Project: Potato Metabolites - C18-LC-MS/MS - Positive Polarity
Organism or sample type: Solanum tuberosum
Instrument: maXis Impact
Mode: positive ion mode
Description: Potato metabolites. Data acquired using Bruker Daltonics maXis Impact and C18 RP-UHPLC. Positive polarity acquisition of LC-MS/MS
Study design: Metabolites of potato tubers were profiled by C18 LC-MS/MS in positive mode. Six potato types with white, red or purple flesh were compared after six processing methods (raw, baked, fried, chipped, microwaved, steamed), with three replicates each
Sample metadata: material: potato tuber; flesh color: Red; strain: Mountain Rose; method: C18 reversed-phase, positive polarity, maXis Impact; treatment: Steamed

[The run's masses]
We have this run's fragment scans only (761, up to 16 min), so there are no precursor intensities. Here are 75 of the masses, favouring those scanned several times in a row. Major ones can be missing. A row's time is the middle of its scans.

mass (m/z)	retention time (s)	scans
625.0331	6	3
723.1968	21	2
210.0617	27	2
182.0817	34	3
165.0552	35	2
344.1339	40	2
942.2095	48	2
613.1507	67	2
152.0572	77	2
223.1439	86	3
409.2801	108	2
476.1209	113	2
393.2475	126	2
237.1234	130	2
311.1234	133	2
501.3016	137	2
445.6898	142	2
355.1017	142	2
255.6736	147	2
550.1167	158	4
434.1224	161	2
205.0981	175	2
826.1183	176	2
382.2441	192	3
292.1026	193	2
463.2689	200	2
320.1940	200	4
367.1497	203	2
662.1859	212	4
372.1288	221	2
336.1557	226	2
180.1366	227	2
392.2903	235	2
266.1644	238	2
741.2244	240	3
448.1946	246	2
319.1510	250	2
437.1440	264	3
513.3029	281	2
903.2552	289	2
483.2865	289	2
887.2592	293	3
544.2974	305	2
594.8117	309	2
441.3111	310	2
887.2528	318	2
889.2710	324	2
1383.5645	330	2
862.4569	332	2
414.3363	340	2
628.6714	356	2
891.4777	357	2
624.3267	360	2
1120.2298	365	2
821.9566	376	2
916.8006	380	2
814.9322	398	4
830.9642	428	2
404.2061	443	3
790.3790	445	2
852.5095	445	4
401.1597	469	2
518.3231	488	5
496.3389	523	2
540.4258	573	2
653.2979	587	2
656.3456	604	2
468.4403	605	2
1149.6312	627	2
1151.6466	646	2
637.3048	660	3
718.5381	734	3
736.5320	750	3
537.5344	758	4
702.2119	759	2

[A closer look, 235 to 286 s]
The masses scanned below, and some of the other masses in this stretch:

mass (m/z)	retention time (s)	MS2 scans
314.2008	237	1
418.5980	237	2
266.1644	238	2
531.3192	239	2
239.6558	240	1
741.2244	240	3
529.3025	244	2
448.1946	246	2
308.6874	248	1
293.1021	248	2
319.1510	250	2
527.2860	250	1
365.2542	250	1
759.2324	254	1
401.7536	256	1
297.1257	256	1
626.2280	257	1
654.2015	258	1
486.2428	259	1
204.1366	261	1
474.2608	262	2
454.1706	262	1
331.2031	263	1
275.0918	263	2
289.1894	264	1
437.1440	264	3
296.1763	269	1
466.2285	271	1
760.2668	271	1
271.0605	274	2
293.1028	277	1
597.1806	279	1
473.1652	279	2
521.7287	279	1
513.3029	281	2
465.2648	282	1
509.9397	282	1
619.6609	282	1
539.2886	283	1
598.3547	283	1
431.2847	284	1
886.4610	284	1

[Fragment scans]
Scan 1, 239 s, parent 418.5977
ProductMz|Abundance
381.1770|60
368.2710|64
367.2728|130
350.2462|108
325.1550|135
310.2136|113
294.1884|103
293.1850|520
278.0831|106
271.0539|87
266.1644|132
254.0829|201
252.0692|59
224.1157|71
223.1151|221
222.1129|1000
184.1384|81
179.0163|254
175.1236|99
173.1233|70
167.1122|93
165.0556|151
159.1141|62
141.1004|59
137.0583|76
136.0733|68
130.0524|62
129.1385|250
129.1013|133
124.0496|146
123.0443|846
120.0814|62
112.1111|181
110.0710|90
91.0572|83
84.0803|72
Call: Fragments with one fitting formula: 129.1385 C7H17N2+, 120.0814 C8H10N+, 112.1111 C7H14N+, 84.0803 C5H10N+. Formula: undetermined. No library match.

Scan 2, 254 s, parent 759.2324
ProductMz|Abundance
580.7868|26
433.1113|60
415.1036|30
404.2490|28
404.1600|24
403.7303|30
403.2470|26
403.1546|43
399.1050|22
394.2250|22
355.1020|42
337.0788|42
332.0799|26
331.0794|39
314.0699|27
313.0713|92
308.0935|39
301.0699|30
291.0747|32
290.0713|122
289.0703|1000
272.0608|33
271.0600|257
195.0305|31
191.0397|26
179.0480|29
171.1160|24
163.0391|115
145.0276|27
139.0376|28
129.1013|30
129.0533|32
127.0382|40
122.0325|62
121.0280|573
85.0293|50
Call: C33H43O20+; most likely C33H42O20 as [M+H]+. No structure assigned. Estimated probability 0.96. Likely class: Flavonoids.
Fragment ions:
  85.0293 = C4H5O2+
  121.0280 = C7H5O2+
  127.0382 = C6H7O3+
  163.0391 = C9H7O3+
  271.0600 = C15H11O5+
  289.0703 = C15H13O6+
  313.0713 = C17H13O6+
  337.0788 = C12H17O11+
  355.1020 = C16H19O9+
  403.1546 = C25H23O5+
  433.1113 = C21H21O10+

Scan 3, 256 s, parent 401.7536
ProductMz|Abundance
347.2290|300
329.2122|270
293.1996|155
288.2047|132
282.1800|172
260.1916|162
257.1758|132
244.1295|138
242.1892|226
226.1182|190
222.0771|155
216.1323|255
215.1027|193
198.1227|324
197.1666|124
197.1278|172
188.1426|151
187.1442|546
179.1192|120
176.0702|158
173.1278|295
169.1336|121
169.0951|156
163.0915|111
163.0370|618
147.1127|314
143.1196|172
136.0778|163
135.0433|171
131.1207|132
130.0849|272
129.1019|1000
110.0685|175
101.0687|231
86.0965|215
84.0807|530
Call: Fragments with one fitting formula: 86.0965 C5H12N+, 84.0807 C5H10N+. Possible markers: 86.0965 (leucine or isoleucine immonium), 84.0807 (lysine or pipecolate immonium). Formula: undetermined. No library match.

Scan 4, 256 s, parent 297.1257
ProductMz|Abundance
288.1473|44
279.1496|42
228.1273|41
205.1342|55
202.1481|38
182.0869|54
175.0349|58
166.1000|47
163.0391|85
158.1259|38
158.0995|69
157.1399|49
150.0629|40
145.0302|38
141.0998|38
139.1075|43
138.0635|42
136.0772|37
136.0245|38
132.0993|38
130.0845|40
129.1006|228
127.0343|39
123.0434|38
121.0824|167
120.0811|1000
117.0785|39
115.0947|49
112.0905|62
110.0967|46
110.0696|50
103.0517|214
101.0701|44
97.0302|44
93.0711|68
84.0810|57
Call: C14H21N2O3S+; most likely C14H20N2O3S as [M+H]+. No structure assigned. This scan alone may not settle the call. Estimated probability 0.70.
Fragment ions:
  84.0810 = C5H10N+
  93.0711 = C7H9+
  101.0701 = C4H9N2O+
  110.0967 = C7H12N+
  120.0811 = C8H10N+
  158.0995 = C8H16NS+
  163.0391 = C9H7O3+
  205.1342 = C12H17N2O+ (C2H4O2S lost)
Chance of each structure for C14H20N2O3S [M+H]+:
  H-Phe-Met-OH, CSCCC(NC(=O)C(N)Cc1ccccc1)C(=O)O (10%)
  other (90%)

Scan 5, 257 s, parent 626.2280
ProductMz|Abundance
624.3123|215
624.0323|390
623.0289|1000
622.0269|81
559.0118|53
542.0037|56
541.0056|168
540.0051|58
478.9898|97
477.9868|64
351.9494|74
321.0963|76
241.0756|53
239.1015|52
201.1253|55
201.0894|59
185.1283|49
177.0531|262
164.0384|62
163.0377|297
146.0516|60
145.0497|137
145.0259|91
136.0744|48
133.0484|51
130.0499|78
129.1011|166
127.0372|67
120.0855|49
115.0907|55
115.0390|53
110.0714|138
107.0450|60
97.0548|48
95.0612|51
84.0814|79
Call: Composition C25H40NO17+; not identified further. This scan alone may not settle the call. Much of the strong signal is not assigned to this ion.

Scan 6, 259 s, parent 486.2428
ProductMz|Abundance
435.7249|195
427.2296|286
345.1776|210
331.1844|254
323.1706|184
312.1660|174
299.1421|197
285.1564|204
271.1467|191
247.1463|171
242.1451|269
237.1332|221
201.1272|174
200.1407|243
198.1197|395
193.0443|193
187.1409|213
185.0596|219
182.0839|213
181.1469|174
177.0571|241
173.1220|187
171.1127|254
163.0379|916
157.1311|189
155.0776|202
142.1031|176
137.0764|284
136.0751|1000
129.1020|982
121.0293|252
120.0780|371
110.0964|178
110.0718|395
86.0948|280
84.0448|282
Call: Fragments with one fitting formula: 110.0964 C7H12N+, 84.0448 C4H6NO+. Possible markers: 84.0448 (glutamate or glutamine fragment). Formula: undetermined. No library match.

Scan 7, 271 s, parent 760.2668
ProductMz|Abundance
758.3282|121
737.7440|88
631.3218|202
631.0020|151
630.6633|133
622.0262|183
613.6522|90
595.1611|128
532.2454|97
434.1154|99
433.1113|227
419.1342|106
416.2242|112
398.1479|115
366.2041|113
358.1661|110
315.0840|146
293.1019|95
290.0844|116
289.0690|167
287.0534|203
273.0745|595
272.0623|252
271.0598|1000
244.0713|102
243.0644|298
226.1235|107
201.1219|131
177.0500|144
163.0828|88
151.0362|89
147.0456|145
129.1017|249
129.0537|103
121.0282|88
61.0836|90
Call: C33H46NO19+; most likely C33H42O19 as [M+NH4]+. No structure assigned. Estimated probability 0.77.
Fragment ions:
  121.0282 = C7H5O2+
  129.0537 = C6H9O3+
  226.1235 = C15H16NO+
  243.0644 = C14H11O4+
  244.0713 = C14H12O4+•
  271.0598 = C15H11O5+
  273.0745 = C15H13O5+
  287.0534 = C15H11O6+
  289.0690 = C15H13O6+
  293.1019 = C15H17O6+
  315.0840 = C17H15O6+
  358.1661 = C20H24NO5+
  416.2242 = C27H30NO3+
  419.1342 = C21H23O9+
  433.1113 = C21H21O10+
Chance of each structure for C33H42O19 [M+NH4]+:
  CC1OC(OC2C(OC3C(OC4C(=O)c5c(O)cc(O)cc5OC4c4ccc(O)cc4)OC(C)C(O)C3O)OC(CO)C(O)C2O)C(O)C(O)C1O (5%)
  CC1OC(Oc2cc(O)c3c(c2)OC(c2ccc(O)cc2)C(OC2OC(CO)C(O)C(O)C2OC2OC(C)C(O)C(O)C2O)C3=O)C(O)C(O)C1O (4%)
  CC1OC(OC2C(Oc3cc(O)c4c(c3)OC(c3ccc(O)cc3)CC4=O)OC(CO)C(O)C2O)C(O)C(O)C1OC1OC(CO)C(O)C(O)C1O (4%)
  CC1OC(OC2C(Oc3cc(O)c4c(c3)OC(c3ccc(OC5OC(CO)C(O)C(O)C5O)cc3)CC4=O)OC(CO)C(O)C2O)C(O)C(O)C1O (3%)
  other (84%)

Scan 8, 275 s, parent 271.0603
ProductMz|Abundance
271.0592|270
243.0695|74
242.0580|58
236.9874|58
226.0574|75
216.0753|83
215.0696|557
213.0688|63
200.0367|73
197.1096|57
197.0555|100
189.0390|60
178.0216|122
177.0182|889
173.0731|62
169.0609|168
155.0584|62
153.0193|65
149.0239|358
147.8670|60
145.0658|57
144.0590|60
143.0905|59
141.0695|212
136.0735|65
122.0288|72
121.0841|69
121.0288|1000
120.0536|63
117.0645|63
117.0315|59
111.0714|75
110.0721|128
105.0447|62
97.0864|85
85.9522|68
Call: Composition C15H11O5+; not identified further. May be an in-source fragment. Estimated probability 1.00.
Fragment ions:
  121.0288 = C7H5O2+
  141.0695 = C11H9+
  149.0239 = C8H5O3+
  153.0193 = C7H5O4+
  177.0182 = C9H5O4+ (C6H6O lost)
  215.0696 = C13H11O3+ (C2O2 lost)
  271.0592 = precursor

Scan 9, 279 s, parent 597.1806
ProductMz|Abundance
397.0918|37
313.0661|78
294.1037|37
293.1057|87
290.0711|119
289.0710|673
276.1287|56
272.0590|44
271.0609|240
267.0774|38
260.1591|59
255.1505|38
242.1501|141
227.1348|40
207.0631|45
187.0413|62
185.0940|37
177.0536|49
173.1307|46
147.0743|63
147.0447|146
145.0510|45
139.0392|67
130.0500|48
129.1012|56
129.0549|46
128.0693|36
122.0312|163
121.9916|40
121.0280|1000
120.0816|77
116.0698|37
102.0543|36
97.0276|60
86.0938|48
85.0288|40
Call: C27H33O15+; most likely C27H32O15 as [M+H]+. No structure assigned. Estimated probability 0.92.
Fragment ions:
  85.0288 = C4H5O2+
  97.0276 = C5H5O2+
  121.0280 = C7H5O2+
  129.0549 = C6H9O3+
  139.0392 = C7H7O3+
  147.0447 = C9H7O2+
  177.0536 = C10H9O3+
  271.0609 = C15H11O5+
  289.0710 = C15H13O6+

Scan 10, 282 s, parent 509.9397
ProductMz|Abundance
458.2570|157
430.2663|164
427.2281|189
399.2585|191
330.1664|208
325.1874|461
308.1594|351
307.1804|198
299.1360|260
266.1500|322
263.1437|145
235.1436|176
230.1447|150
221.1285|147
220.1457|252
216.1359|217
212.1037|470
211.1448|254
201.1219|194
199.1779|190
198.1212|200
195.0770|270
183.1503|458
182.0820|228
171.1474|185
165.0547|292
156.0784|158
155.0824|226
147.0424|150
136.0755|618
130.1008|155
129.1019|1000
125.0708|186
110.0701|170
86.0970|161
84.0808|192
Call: Fragments with one fitting formula: 86.0970 C5H12N+, 84.0808 C5H10N+. Possible markers: 86.0970 (leucine or isoleucine immonium), 84.0808 (lysine or pipecolate immonium). Formula: undetermined. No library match.

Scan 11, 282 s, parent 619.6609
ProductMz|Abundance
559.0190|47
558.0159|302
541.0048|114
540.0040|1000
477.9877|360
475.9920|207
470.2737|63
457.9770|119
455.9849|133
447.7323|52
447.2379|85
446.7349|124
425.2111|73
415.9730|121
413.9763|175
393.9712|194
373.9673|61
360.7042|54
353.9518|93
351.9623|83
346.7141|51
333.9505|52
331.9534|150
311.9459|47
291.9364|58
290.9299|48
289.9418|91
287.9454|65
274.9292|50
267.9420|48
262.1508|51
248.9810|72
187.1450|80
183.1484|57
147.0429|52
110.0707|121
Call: Reads as inorganic or metal-containing ion. Estimated probability 0.80.

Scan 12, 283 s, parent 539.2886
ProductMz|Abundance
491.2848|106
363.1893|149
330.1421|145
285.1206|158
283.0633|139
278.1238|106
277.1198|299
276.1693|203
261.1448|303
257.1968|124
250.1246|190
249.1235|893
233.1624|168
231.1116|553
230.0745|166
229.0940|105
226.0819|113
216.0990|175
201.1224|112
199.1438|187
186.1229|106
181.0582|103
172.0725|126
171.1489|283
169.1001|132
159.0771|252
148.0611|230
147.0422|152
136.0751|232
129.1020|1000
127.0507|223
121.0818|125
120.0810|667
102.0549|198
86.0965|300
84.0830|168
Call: Mass differences fit CH4S to 491.2848. Fragments with one fitting formula: 120.0810 C8H10N+, 102.0549 C4H8NO2+, 86.0965 C5H12N+. Possible markers: 120.0810 (phenylalanine immonium), 86.0965 (leucine or isoleucine immonium). Formula: undetermined. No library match.

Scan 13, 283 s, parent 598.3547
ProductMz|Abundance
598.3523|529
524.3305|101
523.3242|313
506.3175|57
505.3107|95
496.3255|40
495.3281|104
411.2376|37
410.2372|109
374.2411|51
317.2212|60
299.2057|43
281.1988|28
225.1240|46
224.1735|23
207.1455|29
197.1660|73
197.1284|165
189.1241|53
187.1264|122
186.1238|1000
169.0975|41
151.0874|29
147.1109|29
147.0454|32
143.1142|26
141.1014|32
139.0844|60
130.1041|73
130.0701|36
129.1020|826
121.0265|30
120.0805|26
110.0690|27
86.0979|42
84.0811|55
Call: C27H48N7O8+; most likely C27H47N7O8 as [M+H]+. No structure assigned. Estimated probability 0.90. Likely class: Polypeptides.
Fragment ions:
  84.0811 = C5H10N+
  169.0975 = C8H13N2O2+
  186.1238 = C8H16N3O2+
  189.1241 = C8H17N2O3+
  197.1284 = C10H17N2O2+
  197.1660 = C11H21N2O+
  225.1240 = C11H17N2O3+
  495.3281 = C24H43N6O5+
  496.3255 = C23H42N7O5+
  506.3175 = C22H44N5O8+ (C5H4N2 lost)
  523.3242 = C25H43N6O6+ (C2H5NO2 lost)
  598.3523 = precursor

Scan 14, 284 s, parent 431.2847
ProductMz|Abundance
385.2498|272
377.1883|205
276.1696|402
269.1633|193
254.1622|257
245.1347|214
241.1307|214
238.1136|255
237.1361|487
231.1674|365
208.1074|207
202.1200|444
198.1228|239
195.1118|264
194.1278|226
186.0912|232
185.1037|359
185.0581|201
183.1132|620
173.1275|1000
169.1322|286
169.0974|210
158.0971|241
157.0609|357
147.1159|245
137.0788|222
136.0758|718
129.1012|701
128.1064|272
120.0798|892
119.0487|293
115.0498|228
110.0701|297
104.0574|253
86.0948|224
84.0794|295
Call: C20H39N4O6+; most likely C20H38N4O6 as [M+H]+. No structure assigned. This scan alone may not settle the call. Estimated probability 0.86.
Fragment ions:
  110.0701 = C5H8N3+
  115.0498 = C4H7N2O2+
  119.0487 = C8H7O+
  120.0798 = C8H10N+
  128.1064 = C7H14NO+
  136.0758 = C8H10NO+
  147.1159 = C11H15+
  157.0609 = C6H9N2O3+
  158.0971 = C11H12N+
  169.0974 = C8H13N2O2+
  173.1275 = C8H17N2O2+
  183.1132 = C9H15N2O2+
  185.0581 = C10H7N3O+•
  185.1037 = C7H13N4O2+
  186.0912 = C12H12NO+
  194.1278 = C10H16N3O+
  195.1118 = C10H15N2O2+
  198.1228 = C9H16N3O2+
  208.1074 = C10H14N3O2+
  241.1307 = C10H17N4O3+
  254.1622 = C13H22N2O3+•
  269.1633 = C17H21N2O+

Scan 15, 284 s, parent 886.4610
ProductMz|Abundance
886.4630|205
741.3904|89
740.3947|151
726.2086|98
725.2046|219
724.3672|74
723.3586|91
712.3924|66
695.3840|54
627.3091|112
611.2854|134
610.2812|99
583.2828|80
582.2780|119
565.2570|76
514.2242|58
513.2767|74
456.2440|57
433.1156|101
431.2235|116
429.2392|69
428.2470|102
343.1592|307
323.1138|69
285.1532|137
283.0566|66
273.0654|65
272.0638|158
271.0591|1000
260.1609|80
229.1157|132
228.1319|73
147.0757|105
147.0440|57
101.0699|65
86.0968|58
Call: Fragments with one fitting formula: 147.0757 C5H11N2O3+, 101.0699 C4H9N2O+, 86.0968 C5H12N+. Formula: undetermined. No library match.

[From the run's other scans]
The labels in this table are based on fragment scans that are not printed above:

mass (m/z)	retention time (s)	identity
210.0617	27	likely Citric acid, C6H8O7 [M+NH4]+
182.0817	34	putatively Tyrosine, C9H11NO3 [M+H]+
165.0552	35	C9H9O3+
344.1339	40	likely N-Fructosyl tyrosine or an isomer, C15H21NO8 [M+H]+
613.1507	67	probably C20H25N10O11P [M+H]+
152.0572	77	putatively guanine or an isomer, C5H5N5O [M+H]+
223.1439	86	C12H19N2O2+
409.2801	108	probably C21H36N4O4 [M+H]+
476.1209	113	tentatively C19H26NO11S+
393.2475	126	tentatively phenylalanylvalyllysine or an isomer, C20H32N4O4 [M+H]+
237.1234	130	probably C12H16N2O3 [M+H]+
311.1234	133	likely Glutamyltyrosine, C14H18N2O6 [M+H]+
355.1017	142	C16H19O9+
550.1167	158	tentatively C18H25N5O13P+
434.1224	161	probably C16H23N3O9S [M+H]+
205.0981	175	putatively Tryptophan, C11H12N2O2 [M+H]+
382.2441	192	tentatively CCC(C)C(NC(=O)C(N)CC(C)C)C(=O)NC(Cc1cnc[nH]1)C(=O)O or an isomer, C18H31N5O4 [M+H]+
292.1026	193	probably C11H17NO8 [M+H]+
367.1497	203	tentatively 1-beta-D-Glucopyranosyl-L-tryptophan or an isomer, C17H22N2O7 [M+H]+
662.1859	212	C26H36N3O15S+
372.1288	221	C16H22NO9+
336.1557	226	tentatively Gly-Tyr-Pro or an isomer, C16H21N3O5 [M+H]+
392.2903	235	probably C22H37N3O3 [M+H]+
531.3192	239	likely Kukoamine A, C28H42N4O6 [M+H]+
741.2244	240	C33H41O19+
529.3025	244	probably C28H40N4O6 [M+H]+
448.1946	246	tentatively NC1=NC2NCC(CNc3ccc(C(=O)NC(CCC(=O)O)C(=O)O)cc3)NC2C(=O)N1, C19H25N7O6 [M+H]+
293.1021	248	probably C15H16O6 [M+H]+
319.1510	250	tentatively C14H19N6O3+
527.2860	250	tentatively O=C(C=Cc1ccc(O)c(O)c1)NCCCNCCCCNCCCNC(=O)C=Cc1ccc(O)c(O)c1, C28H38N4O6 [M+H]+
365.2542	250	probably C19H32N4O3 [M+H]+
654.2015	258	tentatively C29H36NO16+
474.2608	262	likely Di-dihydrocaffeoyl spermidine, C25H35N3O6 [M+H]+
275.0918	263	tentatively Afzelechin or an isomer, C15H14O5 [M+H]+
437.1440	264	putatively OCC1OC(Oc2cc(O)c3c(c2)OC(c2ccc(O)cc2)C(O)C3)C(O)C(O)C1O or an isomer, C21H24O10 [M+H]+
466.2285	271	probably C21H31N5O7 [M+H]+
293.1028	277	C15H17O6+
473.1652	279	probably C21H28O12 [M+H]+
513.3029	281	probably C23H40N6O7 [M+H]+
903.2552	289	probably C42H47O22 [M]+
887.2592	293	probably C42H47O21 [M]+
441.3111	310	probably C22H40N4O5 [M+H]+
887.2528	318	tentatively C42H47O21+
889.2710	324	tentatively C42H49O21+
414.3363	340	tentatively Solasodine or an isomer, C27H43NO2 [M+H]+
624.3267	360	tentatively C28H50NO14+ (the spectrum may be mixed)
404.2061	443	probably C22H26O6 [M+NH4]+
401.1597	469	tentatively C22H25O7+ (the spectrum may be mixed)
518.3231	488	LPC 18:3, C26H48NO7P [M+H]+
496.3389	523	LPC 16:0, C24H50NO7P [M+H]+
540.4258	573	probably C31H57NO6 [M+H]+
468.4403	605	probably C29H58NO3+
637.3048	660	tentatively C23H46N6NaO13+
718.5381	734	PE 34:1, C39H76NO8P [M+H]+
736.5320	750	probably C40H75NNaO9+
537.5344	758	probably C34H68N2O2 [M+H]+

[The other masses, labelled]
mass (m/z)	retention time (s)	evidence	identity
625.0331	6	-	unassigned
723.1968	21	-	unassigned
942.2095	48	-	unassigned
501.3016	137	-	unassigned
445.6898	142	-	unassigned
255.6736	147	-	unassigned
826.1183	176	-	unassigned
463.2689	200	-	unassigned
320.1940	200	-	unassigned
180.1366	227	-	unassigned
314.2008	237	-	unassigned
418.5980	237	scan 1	unassigned
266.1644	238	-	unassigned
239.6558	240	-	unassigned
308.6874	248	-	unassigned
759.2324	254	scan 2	probably C33H42O20 [M+H]+
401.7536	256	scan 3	unassigned
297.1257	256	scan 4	probably C14H20N2O3S [M+H]+
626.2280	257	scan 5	probably C25H40NO17+ (the spectrum may be mixed)
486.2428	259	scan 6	unassigned
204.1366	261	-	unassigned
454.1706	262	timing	probably [M+NH4]+ of the molecule that gives 437.1440 (C21H24O10)
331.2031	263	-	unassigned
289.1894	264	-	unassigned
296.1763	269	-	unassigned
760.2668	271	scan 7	probably C33H42O19 [M+NH4]+
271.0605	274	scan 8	C15H11O5+
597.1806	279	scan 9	probably C27H32O15 [M+H]+
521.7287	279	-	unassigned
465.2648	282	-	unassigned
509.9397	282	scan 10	unassigned
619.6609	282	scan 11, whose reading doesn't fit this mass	unassigned
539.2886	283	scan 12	unassigned
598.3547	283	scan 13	probably C27H47N7O8 [M+H]+
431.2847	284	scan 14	probably C20H38N4O6 [M+H]+
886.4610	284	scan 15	unassigned
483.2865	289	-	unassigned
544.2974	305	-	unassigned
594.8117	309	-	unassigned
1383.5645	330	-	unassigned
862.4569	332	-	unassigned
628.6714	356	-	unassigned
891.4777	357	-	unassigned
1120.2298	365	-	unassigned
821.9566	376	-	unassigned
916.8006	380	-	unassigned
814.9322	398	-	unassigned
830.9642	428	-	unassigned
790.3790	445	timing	probably [2M+NH4]+ of the molecule that gives 404.2061 (C22H26O6)
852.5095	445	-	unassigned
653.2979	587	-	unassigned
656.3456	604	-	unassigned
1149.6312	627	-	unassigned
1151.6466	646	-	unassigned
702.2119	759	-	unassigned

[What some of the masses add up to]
- At 264 s, 2 masses probably come from one molecule, putatively OCC1OC(Oc2cc(O)c3c(c2)OC(c2ccc(O)cc2)C(O)C3)C(O)C(O)C1O or an isomer (C21H24O10): 437.1440 [M+H]+ and 454.1706 [M+NH4]+.
- At 443 s, 2 masses probably come from one molecule, C22H26O6: 404.2061 [M+NH4]+ and 790.3790 [2M+NH4]+.